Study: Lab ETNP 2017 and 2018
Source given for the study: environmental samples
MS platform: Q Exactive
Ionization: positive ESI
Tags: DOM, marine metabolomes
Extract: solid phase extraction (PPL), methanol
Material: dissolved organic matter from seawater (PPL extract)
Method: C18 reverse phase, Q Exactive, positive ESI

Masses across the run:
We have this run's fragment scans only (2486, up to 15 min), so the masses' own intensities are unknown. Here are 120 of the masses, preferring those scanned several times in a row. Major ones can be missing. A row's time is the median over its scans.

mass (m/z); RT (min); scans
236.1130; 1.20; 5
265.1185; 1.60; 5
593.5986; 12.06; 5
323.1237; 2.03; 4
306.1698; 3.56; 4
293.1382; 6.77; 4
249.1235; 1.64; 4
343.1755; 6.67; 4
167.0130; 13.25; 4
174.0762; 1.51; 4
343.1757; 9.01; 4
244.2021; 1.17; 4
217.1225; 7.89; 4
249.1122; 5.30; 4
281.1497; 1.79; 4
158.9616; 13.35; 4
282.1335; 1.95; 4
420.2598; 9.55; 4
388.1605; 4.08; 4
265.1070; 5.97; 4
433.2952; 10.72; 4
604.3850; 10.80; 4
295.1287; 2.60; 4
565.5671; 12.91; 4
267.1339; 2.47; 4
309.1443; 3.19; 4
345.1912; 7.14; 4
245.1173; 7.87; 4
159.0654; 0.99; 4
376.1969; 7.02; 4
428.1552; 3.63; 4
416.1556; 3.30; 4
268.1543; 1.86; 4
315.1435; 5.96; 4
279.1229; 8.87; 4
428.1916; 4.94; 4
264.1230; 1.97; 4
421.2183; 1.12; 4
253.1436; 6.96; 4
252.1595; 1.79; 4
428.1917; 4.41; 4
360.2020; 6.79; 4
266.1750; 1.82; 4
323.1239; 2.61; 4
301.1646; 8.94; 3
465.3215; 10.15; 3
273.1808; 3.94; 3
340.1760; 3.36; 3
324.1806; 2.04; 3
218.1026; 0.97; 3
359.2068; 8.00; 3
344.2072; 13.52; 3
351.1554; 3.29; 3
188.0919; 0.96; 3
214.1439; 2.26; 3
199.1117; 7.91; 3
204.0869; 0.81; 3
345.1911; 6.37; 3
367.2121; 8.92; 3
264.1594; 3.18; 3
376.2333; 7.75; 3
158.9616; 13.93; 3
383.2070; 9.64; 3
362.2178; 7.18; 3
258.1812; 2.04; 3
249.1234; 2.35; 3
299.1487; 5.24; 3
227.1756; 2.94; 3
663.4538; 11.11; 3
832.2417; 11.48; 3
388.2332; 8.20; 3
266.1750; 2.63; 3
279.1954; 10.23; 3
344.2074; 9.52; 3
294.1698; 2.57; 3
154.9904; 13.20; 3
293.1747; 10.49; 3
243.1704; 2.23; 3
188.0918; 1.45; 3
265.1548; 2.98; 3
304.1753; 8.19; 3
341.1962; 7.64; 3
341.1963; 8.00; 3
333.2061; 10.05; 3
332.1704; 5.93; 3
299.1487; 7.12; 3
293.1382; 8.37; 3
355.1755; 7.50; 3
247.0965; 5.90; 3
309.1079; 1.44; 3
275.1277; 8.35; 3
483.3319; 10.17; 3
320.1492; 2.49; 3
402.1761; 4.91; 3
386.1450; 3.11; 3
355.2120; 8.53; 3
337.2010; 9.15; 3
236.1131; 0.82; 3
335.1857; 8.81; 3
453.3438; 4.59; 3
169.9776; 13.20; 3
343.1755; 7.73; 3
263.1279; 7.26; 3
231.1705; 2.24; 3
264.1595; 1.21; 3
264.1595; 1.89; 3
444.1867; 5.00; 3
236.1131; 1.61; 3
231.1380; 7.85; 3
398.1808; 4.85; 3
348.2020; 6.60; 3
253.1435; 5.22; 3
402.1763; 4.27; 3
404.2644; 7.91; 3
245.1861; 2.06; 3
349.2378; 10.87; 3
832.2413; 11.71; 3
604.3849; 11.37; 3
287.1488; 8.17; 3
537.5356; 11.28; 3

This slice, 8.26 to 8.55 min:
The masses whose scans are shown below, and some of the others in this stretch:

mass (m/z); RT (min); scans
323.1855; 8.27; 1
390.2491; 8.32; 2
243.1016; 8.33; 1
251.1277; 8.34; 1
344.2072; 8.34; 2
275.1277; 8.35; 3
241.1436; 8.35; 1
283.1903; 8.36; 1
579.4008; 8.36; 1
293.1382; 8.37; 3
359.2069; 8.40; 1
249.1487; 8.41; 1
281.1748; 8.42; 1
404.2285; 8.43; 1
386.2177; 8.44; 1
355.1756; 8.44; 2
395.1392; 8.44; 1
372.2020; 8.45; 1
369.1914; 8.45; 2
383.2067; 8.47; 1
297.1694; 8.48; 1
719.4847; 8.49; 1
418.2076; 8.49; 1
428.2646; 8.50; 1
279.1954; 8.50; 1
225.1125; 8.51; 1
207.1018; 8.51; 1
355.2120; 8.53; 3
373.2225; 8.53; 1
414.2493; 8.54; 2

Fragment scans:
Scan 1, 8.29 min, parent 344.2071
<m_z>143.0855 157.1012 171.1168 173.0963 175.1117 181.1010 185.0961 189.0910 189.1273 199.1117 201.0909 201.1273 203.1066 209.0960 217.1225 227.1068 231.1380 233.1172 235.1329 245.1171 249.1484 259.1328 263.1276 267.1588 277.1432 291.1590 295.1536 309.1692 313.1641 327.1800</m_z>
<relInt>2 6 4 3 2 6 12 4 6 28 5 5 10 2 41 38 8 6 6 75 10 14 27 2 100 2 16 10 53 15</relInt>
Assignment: Likely formula C17H26O6 ([M+NH4]+, ion C17H30NO6+). Confidence 0.98.
Fragment ions:
  157.1012 C12H13+
  171.1168 C13H15+
  181.1010 C14H13+
  185.0961 C13H13O+
  189.0910 C12H13O2+
  189.1273 C13H17O+
  199.1117 C14H15O+
  201.1273 C14H17O+
  217.1225 C14H17O2+
  227.1068 C15H15O2+
  231.1380 C15H19O2+
  233.1172 C14H17O3+
  235.1329 C14H19O3+
  245.1171 C15H17O3+
  249.1484 C15H21O3+
  259.1328 C16H19O3+
  263.1276 C15H19O4+
  277.1432 C16H21O4+
  295.1536 C16H23O5+
  309.1692 C17H25O5+ (loss of H2O + NH3)
  313.1641 C16H25O6+ (loss of CH5N)
  327.1800 C17H27O6+ (loss of NH3)

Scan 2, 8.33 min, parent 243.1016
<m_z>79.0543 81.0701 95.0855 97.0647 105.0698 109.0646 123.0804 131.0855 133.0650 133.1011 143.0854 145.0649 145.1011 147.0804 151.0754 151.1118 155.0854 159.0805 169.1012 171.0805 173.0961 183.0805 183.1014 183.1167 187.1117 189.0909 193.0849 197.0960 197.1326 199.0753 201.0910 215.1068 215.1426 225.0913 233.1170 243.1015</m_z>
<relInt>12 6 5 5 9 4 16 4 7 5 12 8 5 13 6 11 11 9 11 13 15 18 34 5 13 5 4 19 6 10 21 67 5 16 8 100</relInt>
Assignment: Composition C15H15O3+; not identified further. Confidence 1.00.
Fragment ions:
  79.0543 C6H7+ (loss of C9H8O3)
  81.0701 C6H9+ (loss of C9H6O3)
  95.0855 C7H11+ (loss of C8H4O3)
  97.0647 C6H9O+ (loss of C9H6O2)
  105.0698 C8H9+ (loss of C7H6O3)
  109.0646 C7H9O+ (loss of C8H6O2)
  123.0804 C8H11O+ (loss of C7H4O2)
  131.0855 C10H11+ (loss of C5H4O3)
  133.0650 C9H9O+ (loss of C6H6O2)
  143.0854 C11H11+ (loss of C4H4O3)
  145.0649 C10H9O+ (loss of C5H6O2)
  147.0804 C10H11O+ (loss of C5H4O2)
  151.0754 C9H11O2+ (loss of C6H4O)
  155.0854 C12H11+ (loss of C3H4O3)
  159.0805 C11H11O+ (loss of C4H4O2)
  169.1012 C13H13+ (loss of C2H2O3)
  171.0805 C12H11O+ (loss of C3H4O2)
  173.0961 C12H13O+ (loss of C3H2O2)
  183.0805 C13H11O+ (loss of C2H4O2)
  187.1117 C13H15O+ (loss of C2O2)
  189.0909 C12H13O2+ (loss of C3H2O)
  197.0960 C14H13O+ (loss of CH2O2)
  199.0753 C13H11O2+ (loss of C2H4O)
  201.0910 C13H13O2+ (loss of C2H2O)
  215.1068 C14H15O2+ (loss of CO)
  225.0913 C15H13O2+ (loss of H2O)
  243.1015 C15H15O3+ precursor

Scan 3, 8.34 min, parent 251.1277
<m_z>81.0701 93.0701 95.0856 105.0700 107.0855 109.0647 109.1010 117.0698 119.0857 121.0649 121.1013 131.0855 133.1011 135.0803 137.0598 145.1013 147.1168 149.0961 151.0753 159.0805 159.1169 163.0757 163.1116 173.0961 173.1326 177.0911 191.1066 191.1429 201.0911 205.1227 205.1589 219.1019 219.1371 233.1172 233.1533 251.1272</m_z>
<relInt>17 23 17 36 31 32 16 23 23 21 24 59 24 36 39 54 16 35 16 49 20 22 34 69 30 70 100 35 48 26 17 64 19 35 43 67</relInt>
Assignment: Composition C14H19O4+; not identified further. Confidence 1.00.
Fragment ions:
  81.0701 C6H9+ (loss of C8H10O4)
  93.0701 C7H9+ (loss of C7H10O4)
  95.0856 C7H11+ (loss of C7H8O4)
  105.0700 C8H9+ (loss of C6H10O4)
  107.0855 C8H11+ (loss of C6H8O4)
  109.0647 C7H9O+ (loss of C7H10O3)
  109.1010 C8H13+ (loss of C6H6O4)
  117.0698 C9H9+ (loss of C5H10O4)
  119.0857 C9H11+ (loss of C5H8O4)
  121.0649 C8H9O+ (loss of C6H10O3)
  121.1013 C9H13+ (loss of C5H6O4)
  131.0855 C10H11+ (loss of C4H8O4)
  133.1011 C10H13+ (loss of C4H6O4)
  135.0803 C9H11O+ (loss of C5H8O3)
  137.0598 C8H9O2+ (loss of C6H10O2)
  147.1168 C11H15+ (loss of C3H4O4)
  149.0961 C10H13O+ (loss of C4H6O3)
  151.0753 C9H11O2+ (loss of C5H8O2)
  159.0805 C11H11O+ (loss of C3H8O3)
  159.1169 C12H15+ (loss of C2H4O4)
  163.0757 C10H11O2+ (loss of C4H8O2)
  163.1116 C11H15O+ (loss of C3H4O3)
  173.0961 C12H13O+ (loss of C2H6O3)
  173.1326 C13H17+ (loss of CH2O4)
  177.0911 C11H13O2+ (loss of C3H6O2)
  191.1066 C12H15O2+ (loss of C2H4O2)
  201.0911 C13H13O2+
  205.1227 C13H17O2+ (loss of CH2O2)
  219.1019 C13H15O3+ (loss of CH4O)
  233.1172 C14H17O3+ (loss of H2O)
  251.1272 C14H19O4+ precursor

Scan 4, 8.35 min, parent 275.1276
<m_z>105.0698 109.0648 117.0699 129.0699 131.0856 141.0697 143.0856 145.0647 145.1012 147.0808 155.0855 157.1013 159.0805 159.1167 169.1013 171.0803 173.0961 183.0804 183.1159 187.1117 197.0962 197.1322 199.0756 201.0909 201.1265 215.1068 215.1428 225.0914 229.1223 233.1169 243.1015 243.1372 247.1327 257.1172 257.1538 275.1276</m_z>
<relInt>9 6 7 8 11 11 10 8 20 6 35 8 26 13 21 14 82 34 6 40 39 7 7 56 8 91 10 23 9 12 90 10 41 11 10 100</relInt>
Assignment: Composition C16H19O4+; not identified further. Confidence 1.00.
Fragment ions:
  105.0698 C8H9+ (loss of C8H10O4)
  109.0648 C7H9O+ (loss of C9H10O3)
  117.0699 C9H9+ (loss of C7H10O4)
  129.0699 C10H9+ (loss of C6H10O4)
  131.0856 C10H11+ (loss of C6H8O4)
  141.0697 C11H9+ (loss of C5H10O4)
  143.0856 C11H11+ (loss of C5H8O4)
  145.0647 C10H9O+ (loss of C6H10O3)
  147.0808 C10H11O+ (loss of C6H8O3)
  155.0855 C12H11+ (loss of C4H8O4)
  157.1013 C12H13+ (loss of C4H6O4)
  159.0805 C11H11O+ (loss of C5H8O3)
  159.1167 C12H15+ (loss of C4H4O4)
  169.1013 C13H13+ (loss of C3H6O4)
  171.0803 C12H11O+ (loss of C4H8O3)
  173.0961 C12H13O+ (loss of C4H6O3)
  183.0804 C13H11O+ (loss of C3H8O3)
  187.1117 C13H15O+ (loss of C3H4O3)
  197.0962 C14H13O+ (loss of C2H6O3)
  197.1322 C15H17+ (loss of CH2O4)
  199.0756 C13H11O2+ (loss of C3H8O2)
  201.0909 C13H13O2+ (loss of C3H6O2)
  201.1265 C14H17O+ (loss of C2H2O3)
  215.1068 C14H15O2+ (loss of C2H4O2)
  225.0914 C15H13O2+
  229.1223 C15H17O2+ (loss of CH2O2)
  233.1169 C14H17O3+ (loss of C2H2O)
  243.1015 C15H15O3+ (loss of CH4O)
  247.1327 C15H19O3+ (loss of CO)
  257.1172 C16H17O3+ (loss of H2O)
  275.1276 C16H19O4+ precursor

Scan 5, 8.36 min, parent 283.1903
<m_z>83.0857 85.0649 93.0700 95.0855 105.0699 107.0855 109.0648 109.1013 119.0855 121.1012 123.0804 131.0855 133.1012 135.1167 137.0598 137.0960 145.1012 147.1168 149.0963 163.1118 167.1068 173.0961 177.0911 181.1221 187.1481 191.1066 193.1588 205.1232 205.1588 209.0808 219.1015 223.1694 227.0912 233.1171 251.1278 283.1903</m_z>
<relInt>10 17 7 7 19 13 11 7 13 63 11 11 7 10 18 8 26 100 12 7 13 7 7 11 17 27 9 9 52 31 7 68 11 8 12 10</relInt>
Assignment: Likely formula C16H26O4 ([M+H]+, ion C16H27O4+). Confidence 0.87.
Fragment ions:
  83.0857 C6H11+
  85.0649 C5H9O+ (loss of C11H18O3)
  93.0700 C7H9+ (loss of C9H18O4)
  95.0855 C7H11+ (loss of C9H16O4)
  105.0699 C8H9+ (loss of C8H18O4)
  107.0855 C8H11+ (loss of C8H16O4)
  109.0648 C7H9O+ (loss of C9H18O3)
  109.1013 C8H13+ (loss of C8H14O4)
  119.0855 C9H11+ (loss of C7H16O4)
  121.1012 C9H13+ (loss of C7H14O4)
  123.0804 C8H11O+ (loss of C8H16O3)
  131.0855 C10H11+
  133.1012 C10H13+ (loss of C6H14O4)
  135.1167 C10H15+ (loss of C6H12O4)
  137.0598 C8H9O2+ (loss of C8H18O2)
  137.0960 C9H13O+ (loss of C7H14O3)
  147.1168 C11H15+ (loss of C5H12O4)
  149.0963 C10H13O+ (loss of C6H14O3)
  163.1118 C11H15O+ (loss of C5H12O3)
  167.1068 C10H15O2+ (loss of C6H12O2)
  181.1221 C11H17O2+ (loss of C5H10O2)
  187.1481 C14H19+
  193.1588 C13H21O+ (loss of C3H6O3)
  205.1232 C13H17O2+
  205.1588 C14H21O+ (loss of C2H6O3)
  223.1694 C14H23O2+ (loss of C2H4O2)
  283.1903 C16H27O4+ precursor

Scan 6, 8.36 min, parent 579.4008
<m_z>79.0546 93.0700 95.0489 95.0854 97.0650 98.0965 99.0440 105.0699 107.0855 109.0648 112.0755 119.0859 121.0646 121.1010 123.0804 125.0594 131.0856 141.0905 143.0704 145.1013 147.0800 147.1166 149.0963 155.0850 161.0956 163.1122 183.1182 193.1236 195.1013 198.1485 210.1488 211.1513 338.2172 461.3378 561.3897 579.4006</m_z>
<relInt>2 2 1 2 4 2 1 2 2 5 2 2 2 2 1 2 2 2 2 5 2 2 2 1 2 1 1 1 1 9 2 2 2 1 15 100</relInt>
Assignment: Ion formula probably C32H55N2O7+. Confidence 0.71.
Chance of each structure:
  C=CC=CC(C)C(NC(N)=O)C(C)C(O)C(C)CC=CC(C)C(O)C(C)C=CC(O)CC1OC(=O)C(C)C(O)C1C as [M+H]+ (8%)
  C=CC=CC(C)C(OC(N)=O)C(C)C(O)C(C)CC=CC(C)C(O)C(C)C=CC(O)CC1OC(=O)C(C)=CC1C as [M+NH4]+ (8%)
  C=CC=CC(C)C(OC(N)=O)C(C)C(O)C(C)CC=CC(C)C(O)C(C)C=CC(O)CC1NC(=O)C(C)C(O)C1C as [M+H]+ (8%)
  none of these (76%)
Fragment ions:
  79.0546 C6H7+
  93.0700 C7H9+
  95.0489 C6H7O+
  95.0854 C7H11+
  97.0650 C6H9O+
  98.0965 C6H12N+
  99.0440 C5H7O2+
  105.0699 C8H9+
  107.0855 C8H11+
  109.0648 C7H9O+
  112.0755 C6H10NO+
  119.0859 C9H11+
  121.0646 C8H9O+
  121.1010 C9H13+
  123.0804 C8H11O+
  125.0594 C7H9O2+
  131.0856 C10H11+
  141.0905 C8H13O2+
  143.0704 C7H11O3+
  147.0800 C10H11O+
  147.1166 C11H15+
  149.0963 C10H13O+
  155.0850 C12H11+
  161.0956 C11H13O+
  163.1122 C11H15O+
  195.1013 C11H15O3+
  198.1485 C11H20NO2+
  210.1488 C12H20NO2+
  338.2172 C15H32NO7+
  461.3378 C27H45N2O4+ (loss of C5H10O3)
  561.3897 C32H53N2O6+ (loss of H2O)
  579.4006 C32H55N2O7+ precursor

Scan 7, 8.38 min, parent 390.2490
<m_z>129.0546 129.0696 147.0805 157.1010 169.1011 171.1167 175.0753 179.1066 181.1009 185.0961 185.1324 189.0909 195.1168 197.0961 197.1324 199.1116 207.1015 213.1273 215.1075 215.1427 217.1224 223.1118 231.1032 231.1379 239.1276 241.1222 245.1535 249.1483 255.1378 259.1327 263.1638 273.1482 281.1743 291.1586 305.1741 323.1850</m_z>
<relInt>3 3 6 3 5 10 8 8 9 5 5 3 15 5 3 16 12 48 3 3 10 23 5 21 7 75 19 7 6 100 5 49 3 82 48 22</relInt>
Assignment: Likely formula C19H32O7 ([M+NH4]+, ion C19H36NO7+). Confidence 0.97.
Fragment ions:
  147.0805 C10H11O+
  169.1011 C13H13+
  171.1167 C13H15+
  175.0753 C11H11O2+
  179.1066 C11H15O2+
  181.1009 C14H13+
  185.0961 C13H13O+
  185.1324 C14H17+
  195.1168 C15H15+
  197.0961 C14H13O+
  199.1116 C14H15O+
  207.1015 C12H15O3+
  213.1273 C15H17O+
  245.1535 C16H21O2+
  259.1327 C16H19O3+
  263.1638 C16H23O3+
  273.1482 C17H21O3+
  291.1586 C17H23O4+
  305.1741 C18H25O4+
  323.1850 C18H27O5+

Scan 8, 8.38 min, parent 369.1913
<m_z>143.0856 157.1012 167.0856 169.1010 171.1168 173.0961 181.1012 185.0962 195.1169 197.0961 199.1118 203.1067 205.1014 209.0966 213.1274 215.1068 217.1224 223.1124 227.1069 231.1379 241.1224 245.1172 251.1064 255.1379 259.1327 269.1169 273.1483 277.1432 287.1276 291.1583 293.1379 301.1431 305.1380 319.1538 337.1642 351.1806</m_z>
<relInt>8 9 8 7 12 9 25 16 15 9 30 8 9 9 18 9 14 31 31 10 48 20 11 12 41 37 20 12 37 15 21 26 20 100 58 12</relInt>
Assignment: Composition C19H29O7+; not identified further. Confidence 1.00.
Fragment ions:
  143.0856 C11H11+
  157.1012 C12H13+
  167.0856 C13H11+
  169.1010 C13H13+
  171.1168 C13H15+ (loss of C6H14O7)
  173.0961 C12H13O+ (loss of C7H16O6)
  181.1012 C14H13+
  185.0962 C13H13O+
  195.1169 C15H15+
  197.0961 C14H13O+
  199.1118 C14H15O+
  203.1067 C13H15O2+ (loss of C6H14O5)
  205.1014 C16H13+
  217.1224 C14H17O2+ (loss of C5H12O5)
  223.1124 C16H15O+
  231.1379 C15H19O2+ (loss of C4H10O5)
  241.1224 C16H17O2+
  251.1064 C17H15O2+
  255.1379 C17H19O2+
  259.1327 C16H19O3+
  269.1169 C17H17O3+
  273.1483 C17H21O3+
  277.1432 C16H21O4+ (loss of C3H8O3)
  287.1276 C17H19O4+
  291.1583 C17H23O4+ (loss of C2H6O3)
  293.1379 C16H21O5+ (loss of C3H8O2)
  301.1431 C18H21O4+
  305.1380 C17H21O5+
  319.1538 C18H23O5+
  337.1642 C18H25O6+ (loss of CH4O)
  351.1806 C19H27O6+ (loss of H2O)

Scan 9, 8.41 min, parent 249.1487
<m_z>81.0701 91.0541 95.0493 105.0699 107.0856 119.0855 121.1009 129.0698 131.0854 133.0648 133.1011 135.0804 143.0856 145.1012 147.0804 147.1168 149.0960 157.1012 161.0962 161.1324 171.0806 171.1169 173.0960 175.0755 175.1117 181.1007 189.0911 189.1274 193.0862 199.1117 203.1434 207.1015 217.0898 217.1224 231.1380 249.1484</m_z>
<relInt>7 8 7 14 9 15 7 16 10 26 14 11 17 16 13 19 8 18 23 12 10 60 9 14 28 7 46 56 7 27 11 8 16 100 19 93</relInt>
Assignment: Composition C15H21O3+; not identified further. Confidence 1.00.
Fragment ions:
  81.0701 C6H9+ (loss of C9H12O3)
  91.0541 C7H7+ (loss of C8H14O3)
  95.0493 C6H7O+ (loss of C9H14O2)
  105.0699 C8H9+ (loss of C7H12O3)
  107.0856 C8H11+ (loss of C7H10O3)
  119.0855 C9H11+ (loss of C6H10O3)
  121.1009 C9H13+ (loss of C6H8O3)
  129.0698 C10H9+ (loss of C5H12O3)
  131.0854 C10H11+ (loss of C5H10O3)
  133.0648 C9H9O+ (loss of C6H12O2)
  133.1011 C10H13+ (loss of C5H8O3)
  135.0804 C9H11O+ (loss of C6H10O2)
  143.0856 C11H11+ (loss of C4H10O3)
  147.0804 C10H11O+ (loss of C5H10O2)
  147.1168 C11H15+ (loss of C4H6O3)
  149.0960 C10H13O+ (loss of C5H8O2)
  157.1012 C12H13+ (loss of C3H8O3)
  161.0962 C11H13O+ (loss of C4H8O2)
  161.1324 C12H17+ (loss of C3H4O3)
  171.0806 C12H11O+
  171.1169 C13H15+ (loss of C2H6O3)
  173.0960 C12H13O+ (loss of C3H8O2)
  175.0755 C11H11O2+ (loss of C4H10O)
  175.1117 C12H15O+ (loss of C3H6O2)
  181.1007 C14H13+
  189.0911 C12H13O2+ (loss of C3H8O)
  189.1274 C13H17O+ (loss of C2H4O2)
  193.0862 C11H13O3+ (loss of C4H8)
  199.1117 C14H15O+
  203.1434 C14H19O+ (loss of CH2O2)
  207.1015 C12H15O3+ (loss of C3H6)
  217.1224 C14H17O2+ (loss of CH4O)
  231.1380 C15H19O2+ (loss of H2O)
  249.1484 C15H21O3+ precursor

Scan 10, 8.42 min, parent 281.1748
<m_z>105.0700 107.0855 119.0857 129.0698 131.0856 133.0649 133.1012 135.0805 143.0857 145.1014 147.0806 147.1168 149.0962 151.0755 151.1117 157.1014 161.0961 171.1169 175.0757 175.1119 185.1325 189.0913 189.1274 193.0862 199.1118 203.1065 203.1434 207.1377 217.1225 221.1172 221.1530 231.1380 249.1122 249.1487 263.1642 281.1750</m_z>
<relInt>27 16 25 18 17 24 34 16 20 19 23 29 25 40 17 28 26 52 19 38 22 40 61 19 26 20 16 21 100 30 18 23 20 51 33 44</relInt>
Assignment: Composition C16H25O4+; not identified further. Confidence 1.00.
Fragment ions:
  105.0700 C8H9+ (loss of C8H16O4)
  107.0855 C8H11+ (loss of C8H14O4)
  119.0857 C9H11+ (loss of C7H14O4)
  129.0698 C10H9+
  131.0856 C10H11+ (loss of C6H14O4)
  133.0649 C9H9O+ (loss of C7H16O3)
  133.1012 C10H13+ (loss of C6H12O4)
  135.0805 C9H11O+ (loss of C7H14O3)
  143.0857 C11H11+
  147.0806 C10H11O+ (loss of C6H14O3)
  147.1168 C11H15+ (loss of C5H10O4)
  149.0962 C10H13O+ (loss of C6H12O3)
  151.0755 C9H11O2+ (loss of C7H14O2)
  151.1117 C10H15O+ (loss of C6H10O3)
  161.0961 C11H13O+ (loss of C5H12O3)
  171.1169 C13H15+
  175.1119 C12H15O+ (loss of C4H10O3)
  185.1325 C14H17+
  189.1274 C13H17O+ (loss of C3H8O3)
  193.0862 C11H13O3+ (loss of C5H12O)
  199.1118 C14H15O+
  203.1065 C13H15O2+
  203.1434 C14H19O+ (loss of C2H6O3)
  207.1377 C13H19O2+ (loss of C3H6O2)
  217.1225 C14H17O2+
  221.1172 C13H17O3+ (loss of C3H8O)
  221.1530 C14H21O2+ (loss of C2H4O2)
  231.1380 C15H19O2+
  249.1487 C15H21O3+ (loss of CH4O)
  263.1642 C16H23O3+ (loss of H2O)
  281.1750 C16H25O4+ precursor

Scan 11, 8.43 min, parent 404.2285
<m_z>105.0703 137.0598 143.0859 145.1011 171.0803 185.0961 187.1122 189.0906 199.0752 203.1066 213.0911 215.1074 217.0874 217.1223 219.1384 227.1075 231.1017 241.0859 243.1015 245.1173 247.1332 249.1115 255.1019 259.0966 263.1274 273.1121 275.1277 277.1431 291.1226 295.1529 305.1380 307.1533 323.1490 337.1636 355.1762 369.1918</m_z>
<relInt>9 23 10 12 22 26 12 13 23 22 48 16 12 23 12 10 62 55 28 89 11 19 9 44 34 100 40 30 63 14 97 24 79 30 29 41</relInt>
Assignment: Likely formula C19H30O8 ([M+NH4]+, ion C19H34NO8+). Confidence 0.97.
Fragment ions:
  105.0703 C8H9+
  137.0598 C8H9O2+
  143.0859 C11H11+
  171.0803 C12H11O+
  185.0961 C13H13O+
  187.1122 C13H15O+
  189.0906 C12H13O2+
  199.0752 C13H11O2+
  203.1066 C13H15O2+
  213.0911 C14H13O2+
  215.1074 C14H15O2+
  217.1223 C14H17O2+
  219.1384 C14H19O2+
  273.1121 C16H17O4+
  275.1277 C16H19O4+
  277.1431 C16H21O4+
  291.1226 C16H19O5+
  305.1380 C17H21O5+
  307.1533 C17H23O5+
  323.1490 C17H23O6+
  337.1636 C18H25O6+
  355.1762 C18H27O7+
  369.1918 C19H29O7+ (loss of H2O + NH3)

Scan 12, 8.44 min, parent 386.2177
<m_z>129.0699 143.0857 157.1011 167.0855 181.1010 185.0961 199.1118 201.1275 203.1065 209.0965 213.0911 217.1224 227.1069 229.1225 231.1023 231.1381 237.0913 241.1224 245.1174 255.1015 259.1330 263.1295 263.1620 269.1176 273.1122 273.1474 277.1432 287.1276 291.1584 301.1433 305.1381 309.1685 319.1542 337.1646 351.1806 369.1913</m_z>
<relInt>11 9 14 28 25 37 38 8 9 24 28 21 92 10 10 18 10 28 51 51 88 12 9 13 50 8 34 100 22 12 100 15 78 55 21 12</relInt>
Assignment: Likely formula C19H28O7 ([M+NH4]+, ion C19H32NO7+). Confidence 1.00.
Fragment ions:
  129.0699 C10H9+
  143.0857 C11H11+
  157.1011 C12H13+
  167.0855 C13H11+
  181.1010 C14H13+
  185.0961 C13H13O+
  199.1118 C14H15O+
  201.1275 C14H17O+
  203.1065 C13H15O2+
  209.0965 C15H13O+
  241.1224 C16H17O2+
  255.1015 C16H15O3+
  259.1330 C16H19O3+
  269.1176 C17H17O3+
  273.1122 C16H17O4+
  277.1432 C16H21O4+
  287.1276 C17H19O4+
  291.1584 C17H23O4+
  301.1433 C18H21O4+
  305.1381 C17H21O5+
  309.1685 C17H25O5+ (loss of C2H7NO2)
  319.1542 C18H23O5+
  337.1646 C18H25O6+
  351.1806 C19H27O6+ (loss of H2O + NH3)
  369.1913 C19H29O7+ (loss of NH3)

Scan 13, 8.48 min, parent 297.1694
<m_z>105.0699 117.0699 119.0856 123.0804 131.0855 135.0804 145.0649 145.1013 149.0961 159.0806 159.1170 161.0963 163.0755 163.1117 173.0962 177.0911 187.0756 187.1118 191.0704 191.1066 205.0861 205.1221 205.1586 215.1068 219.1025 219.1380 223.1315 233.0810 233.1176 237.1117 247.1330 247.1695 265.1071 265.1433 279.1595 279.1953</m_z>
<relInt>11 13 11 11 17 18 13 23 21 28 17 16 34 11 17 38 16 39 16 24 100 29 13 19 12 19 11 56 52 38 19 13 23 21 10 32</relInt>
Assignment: Likely formula C16H24O5 ([M+H]+, ion C16H25O5+). Confidence 0.86.
Fragment ions:
  105.0699 C8H9+ (loss of C8H16O5)
  117.0699 C9H9+ (loss of C7H16O5)
  119.0856 C9H11+ (loss of C7H14O5)
  123.0804 C8H11O+ (loss of C8H14O4)
  131.0855 C10H11+ (loss of C6H14O5)
  135.0804 C9H11O+ (loss of C7H14O4)
  145.0649 C10H9O+
  149.0961 C10H13O+ (loss of C6H12O4)
  159.0806 C11H11O+
  159.1170 C12H15+ (loss of C4H10O5)
  161.0963 C11H13O+ (loss of C5H12O4)
  163.0755 C10H11O2+ (loss of C6H14O3)
  163.1117 C11H15O+ (loss of C5H10O4)
  177.0911 C11H13O2+ (loss of C5H12O3)
  187.1118 C13H15O+
  191.1066 C12H15O2+ (loss of C4H10O3)
  205.1221 C13H17O2+ (loss of C3H8O3)
  205.1586 C14H21O+ (loss of C2H4O4)
  215.1068 C14H15O2+
  219.1025 C13H15O3+
  219.1380 C14H19O2+ (loss of C2H6O3)
  233.1176 C14H17O3+
  237.1117 C13H17O4+ (loss of C3H8O)
  247.1330 C15H19O3+
  265.1433 C15H21O4+ (loss of CH4O)
  279.1595 C16H23O4+ (loss of H2O)

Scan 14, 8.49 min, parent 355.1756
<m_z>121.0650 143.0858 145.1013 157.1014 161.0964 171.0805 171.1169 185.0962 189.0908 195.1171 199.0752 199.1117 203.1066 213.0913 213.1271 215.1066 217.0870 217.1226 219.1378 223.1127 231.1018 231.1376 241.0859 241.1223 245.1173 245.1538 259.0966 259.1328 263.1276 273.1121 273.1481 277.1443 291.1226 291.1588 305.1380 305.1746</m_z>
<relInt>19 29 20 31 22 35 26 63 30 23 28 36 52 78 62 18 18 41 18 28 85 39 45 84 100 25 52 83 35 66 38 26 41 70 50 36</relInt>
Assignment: Composition C18H27O7+; not identified further. Another ion of the same compound would help confirm this. Confidence 0.96.
Fragment ions:
  121.0650 C8H9O+
  143.0858 C11H11+
  157.1014 C12H13+ (loss of C6H14O7)
  161.0964 C11H13O+ (loss of C7H14O6)
  171.0805 C12H11O+
  171.1169 C13H15+ (loss of C5H12O7)
  185.0962 C13H13O+
  189.0908 C12H13O2+ (loss of C6H14O5)
  195.1171 C15H15+
  203.1066 C13H15O2+ (loss of C5H12O5)
  213.1271 C15H17O+
  217.1226 C14H17O2+ (loss of C4H10O5)
  219.1378 C14H19O2+ (loss of C4H8O5)
  223.1127 C16H15O+
  231.1376 C15H19O2+ (loss of C3H8O5)
  241.0859 C15H13O3+
  241.1223 C16H17O2+
  245.1173 C15H17O3+
  245.1538 C16H21O2+ (loss of C2H6O5)
  259.0966 C15H15O4+
  259.1328 C16H19O3+
  263.1276 C15H19O4+ (loss of C3H8O3)
  273.1121 C16H17O4+
  273.1481 C17H21O3+
  277.1443 C16H21O4+ (loss of C2H6O3)
  291.1226 C16H19O5+
  291.1588 C17H23O4+ (loss of CH2O2 + H2O)
  305.1380 C17H21O5+

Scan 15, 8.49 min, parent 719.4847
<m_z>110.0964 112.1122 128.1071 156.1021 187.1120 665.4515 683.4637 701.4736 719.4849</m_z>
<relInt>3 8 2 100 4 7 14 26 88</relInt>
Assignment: Ion formula probably C40H67N2O9+. Confidence 0.78.
Fragment ions:
  112.1122 C7H14N+
  156.1021 C8H14NO2+
  665.4515 C40H61N2O6+ (loss of 3 H2O)
  683.4637 C40H63N2O7+ (loss of 2 H2O)
  701.4736 C40H65N2O8+ (loss of H2O)
  719.4849 C40H67N2O9+ precursor

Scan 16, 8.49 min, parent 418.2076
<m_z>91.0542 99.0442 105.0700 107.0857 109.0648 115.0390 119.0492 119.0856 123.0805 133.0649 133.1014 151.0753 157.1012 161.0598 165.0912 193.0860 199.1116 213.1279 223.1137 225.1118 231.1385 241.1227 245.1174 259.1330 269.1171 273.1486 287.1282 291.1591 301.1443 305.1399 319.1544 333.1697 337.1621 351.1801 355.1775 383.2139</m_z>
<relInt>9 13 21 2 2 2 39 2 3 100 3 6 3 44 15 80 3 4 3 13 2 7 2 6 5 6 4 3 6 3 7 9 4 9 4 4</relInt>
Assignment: Composition C19H32NO9+; not identified further. Confidence 0.98.
Fragment ions:
  91.0542 C7H7+
  99.0442 C5H7O2+
  105.0700 C8H9+
  119.0492 C8H7O+
  133.0649 C9H9O+
  151.0753 C9H11O2+
  161.0598 C10H9O2+
  165.0912 C10H13O2+
  193.0860 C11H13O3+
  213.1279 C15H17O+
  225.1118 C12H17O4+ (loss of C7H15NO5)
  241.1227 C16H17O2+
  259.1330 C16H19O3+
  269.1171 C17H17O3+
  273.1486 C17H21O3+
  301.1443 C18H21O4+
  319.1544 C18H23O5+

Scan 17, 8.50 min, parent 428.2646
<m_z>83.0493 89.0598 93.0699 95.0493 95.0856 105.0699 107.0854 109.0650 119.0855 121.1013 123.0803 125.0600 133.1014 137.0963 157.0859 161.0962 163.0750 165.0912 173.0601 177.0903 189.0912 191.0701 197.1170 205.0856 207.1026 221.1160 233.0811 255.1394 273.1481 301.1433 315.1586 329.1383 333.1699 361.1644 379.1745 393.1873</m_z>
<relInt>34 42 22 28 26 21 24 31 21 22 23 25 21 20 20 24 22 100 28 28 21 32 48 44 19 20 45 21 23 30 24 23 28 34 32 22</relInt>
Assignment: Ion formula probably C22H38NO7+. Confidence 0.81.
Fragment ions:
  83.0493 C5H7O+
  89.0598 C4H9O2+
  93.0699 C7H9+
  95.0493 C6H7O+
  95.0856 C7H11+
  105.0699 C8H9+
  107.0854 C8H11+
  109.0650 C7H9O+
  119.0855 C9H11+
  121.1013 C9H13+
  123.0803 C8H11O+
  125.0600 C7H9O2+
  133.1014 C10H13+
  137.0963 C9H13O+
  157.0859 C8H13O3+
  161.0962 C11H13O+
  163.0750 C10H11O2+
  165.0912 C10H13O2+
  173.0601 C11H9O2+
  177.0903 C11H13O2+
  189.0912 C12H13O2+
  191.0701 C11H11O3+
  197.1170 C11H17O3+
  205.0856 C12H13O3+
  233.0811 C13H13O4+
  315.1586 C19H23O4+
  333.1699 C19H25O5+

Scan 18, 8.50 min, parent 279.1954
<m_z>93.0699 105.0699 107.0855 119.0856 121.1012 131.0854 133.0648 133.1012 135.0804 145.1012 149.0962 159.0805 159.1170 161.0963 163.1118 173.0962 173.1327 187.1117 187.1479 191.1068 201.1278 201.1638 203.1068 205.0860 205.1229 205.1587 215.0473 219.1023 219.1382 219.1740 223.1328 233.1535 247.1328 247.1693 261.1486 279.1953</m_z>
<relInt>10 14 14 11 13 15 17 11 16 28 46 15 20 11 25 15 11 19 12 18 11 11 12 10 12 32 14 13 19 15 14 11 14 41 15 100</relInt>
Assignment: Composition C17H27O3+; not identified further. Confidence 1.00.
Fragment ions:
  93.0699 C7H9+ (loss of C10H18O3)
  105.0699 C8H9+ (loss of C9H18O3)
  107.0855 C8H11+ (loss of C9H16O3)
  119.0856 C9H11+ (loss of C8H16O3)
  121.1012 C9H13+ (loss of C8H14O3)
  131.0854 C10H11+ (loss of C7H16O3)
  133.0648 C9H9O+ (loss of C8H18O2)
  133.1012 C10H13+ (loss of C7H14O3)
  135.0804 C9H11O+ (loss of C8H16O2)
  149.0962 C10H13O+ (loss of C7H14O2)
  159.1170 C12H15+ (loss of C5H12O3)
  161.0963 C11H13O+ (loss of C6H14O2)
  163.1118 C11H15O+ (loss of C6H12O2)
  173.1327 C13H17+ (loss of C4H10O3)
  187.1479 C14H19+ (loss of C3H8O3)
  191.1068 C12H15O2+ (loss of C5H12O)
  201.1278 C14H17O+
  201.1638 C15H21+ (loss of C2H6O3)
  205.1229 C13H17O2+ (loss of C4H10O)
  205.1587 C14H21O+ (loss of C3H6O2)
  219.1382 C14H19O2+ (loss of C3H8O)
  219.1740 C15H23O+ (loss of C2H4O2)
  223.1328 C13H19O3+ (loss of C4H8)
  233.1535 C15H21O2+ (loss of C2H6O)
  247.1693 C16H23O2+ (loss of CH4O)
  279.1953 C17H27O3+ precursor

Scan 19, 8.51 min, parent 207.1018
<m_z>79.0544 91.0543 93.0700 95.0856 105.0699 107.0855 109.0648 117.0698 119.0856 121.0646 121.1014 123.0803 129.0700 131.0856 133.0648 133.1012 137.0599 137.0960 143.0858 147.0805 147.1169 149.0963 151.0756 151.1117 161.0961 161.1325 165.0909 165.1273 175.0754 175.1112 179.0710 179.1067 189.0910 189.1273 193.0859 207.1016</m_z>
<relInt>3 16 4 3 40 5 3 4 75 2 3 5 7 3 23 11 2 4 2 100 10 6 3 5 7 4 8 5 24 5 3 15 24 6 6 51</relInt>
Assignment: Composition C12H15O3+; not identified further. Confidence 1.00.
Fragment ions:
  91.0543 C7H7+ (loss of C5H8O3)
  105.0699 C8H9+ (loss of C4H6O3)
  107.0855 C8H11+ (loss of C4H4O3)
  119.0856 C9H11+ (loss of C3H4O3)
  123.0803 C8H11O+ (loss of C4H4O2)
  129.0700 C10H9+ (loss of C2H6O3)
  133.0648 C9H9O+ (loss of C3H6O2)
  133.1012 C10H13+ (loss of C2H2O3)
  137.0960 C9H13O+ (loss of C3H2O2)
  147.0805 C10H11O+ (loss of C2H4O2)
  149.0963 C10H13O+ (loss of C2H2O2)
  151.1117 C10H15O+ (loss of C2O2)
  161.0961 C11H13O+ (loss of CH2O2)
  165.0909 C10H13O2+ (loss of C2H2O)
  175.0754 C11H11O2+ (loss of CH4O)
  179.1067 C11H15O2+ (loss of CO)
  189.0910 C12H13O2+ (loss of H2O)
  193.0859 C11H13O3+ (loss of CH2)
  207.1016 C12H15O3+ precursor

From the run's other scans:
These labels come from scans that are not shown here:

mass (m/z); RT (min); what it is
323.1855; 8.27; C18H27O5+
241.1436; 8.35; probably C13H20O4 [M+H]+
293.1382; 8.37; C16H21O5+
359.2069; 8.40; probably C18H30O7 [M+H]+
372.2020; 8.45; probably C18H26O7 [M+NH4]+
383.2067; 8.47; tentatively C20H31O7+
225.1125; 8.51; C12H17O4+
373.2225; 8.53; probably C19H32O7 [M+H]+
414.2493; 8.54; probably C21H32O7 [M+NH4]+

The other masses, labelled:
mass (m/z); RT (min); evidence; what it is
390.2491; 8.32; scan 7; probably C19H32O7 [M+NH4]+
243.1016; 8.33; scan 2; C15H15O3+
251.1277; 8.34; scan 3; C14H19O4+
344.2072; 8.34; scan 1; probably C17H26O6 [M+NH4]+
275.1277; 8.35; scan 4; C16H19O4+
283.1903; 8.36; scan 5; probably C16H26O4 [M+H]+
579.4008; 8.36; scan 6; tentatively C32H55N2O7+
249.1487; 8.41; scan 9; C15H21O3+
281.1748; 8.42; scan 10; C16H25O4+
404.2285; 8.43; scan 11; probably C19H30O8 [M+NH4]+
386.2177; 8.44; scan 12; probably C19H28O7 [M+NH4]+
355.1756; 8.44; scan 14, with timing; probably [M+H]+ of the molecule that gives 372.2020 (C18H26O7)
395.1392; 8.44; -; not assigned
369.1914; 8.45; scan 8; C19H29O7+
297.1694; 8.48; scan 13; probably C16H24O5 [M+H]+
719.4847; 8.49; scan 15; tentatively C40H67N2O9+
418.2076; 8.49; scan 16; C19H32NO9+
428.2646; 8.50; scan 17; tentatively C22H38NO7+
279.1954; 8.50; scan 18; C17H27O3+
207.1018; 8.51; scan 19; C12H15O3+
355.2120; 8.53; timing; probably [M+H-H2O]+ of the molecule that gives 373.2225 (C19H32O7)

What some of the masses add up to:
- At 8.45 min, 2 masses probably come from one molecule, C18H26O7: 372.2020 [M+NH4]+ and 355.1756 [M+H]+.
- At 8.53 min, 2 masses probably come from one molecule, C19H32O7: 373.2225 [M+H]+ and 355.2120 [M+H-H2O]+.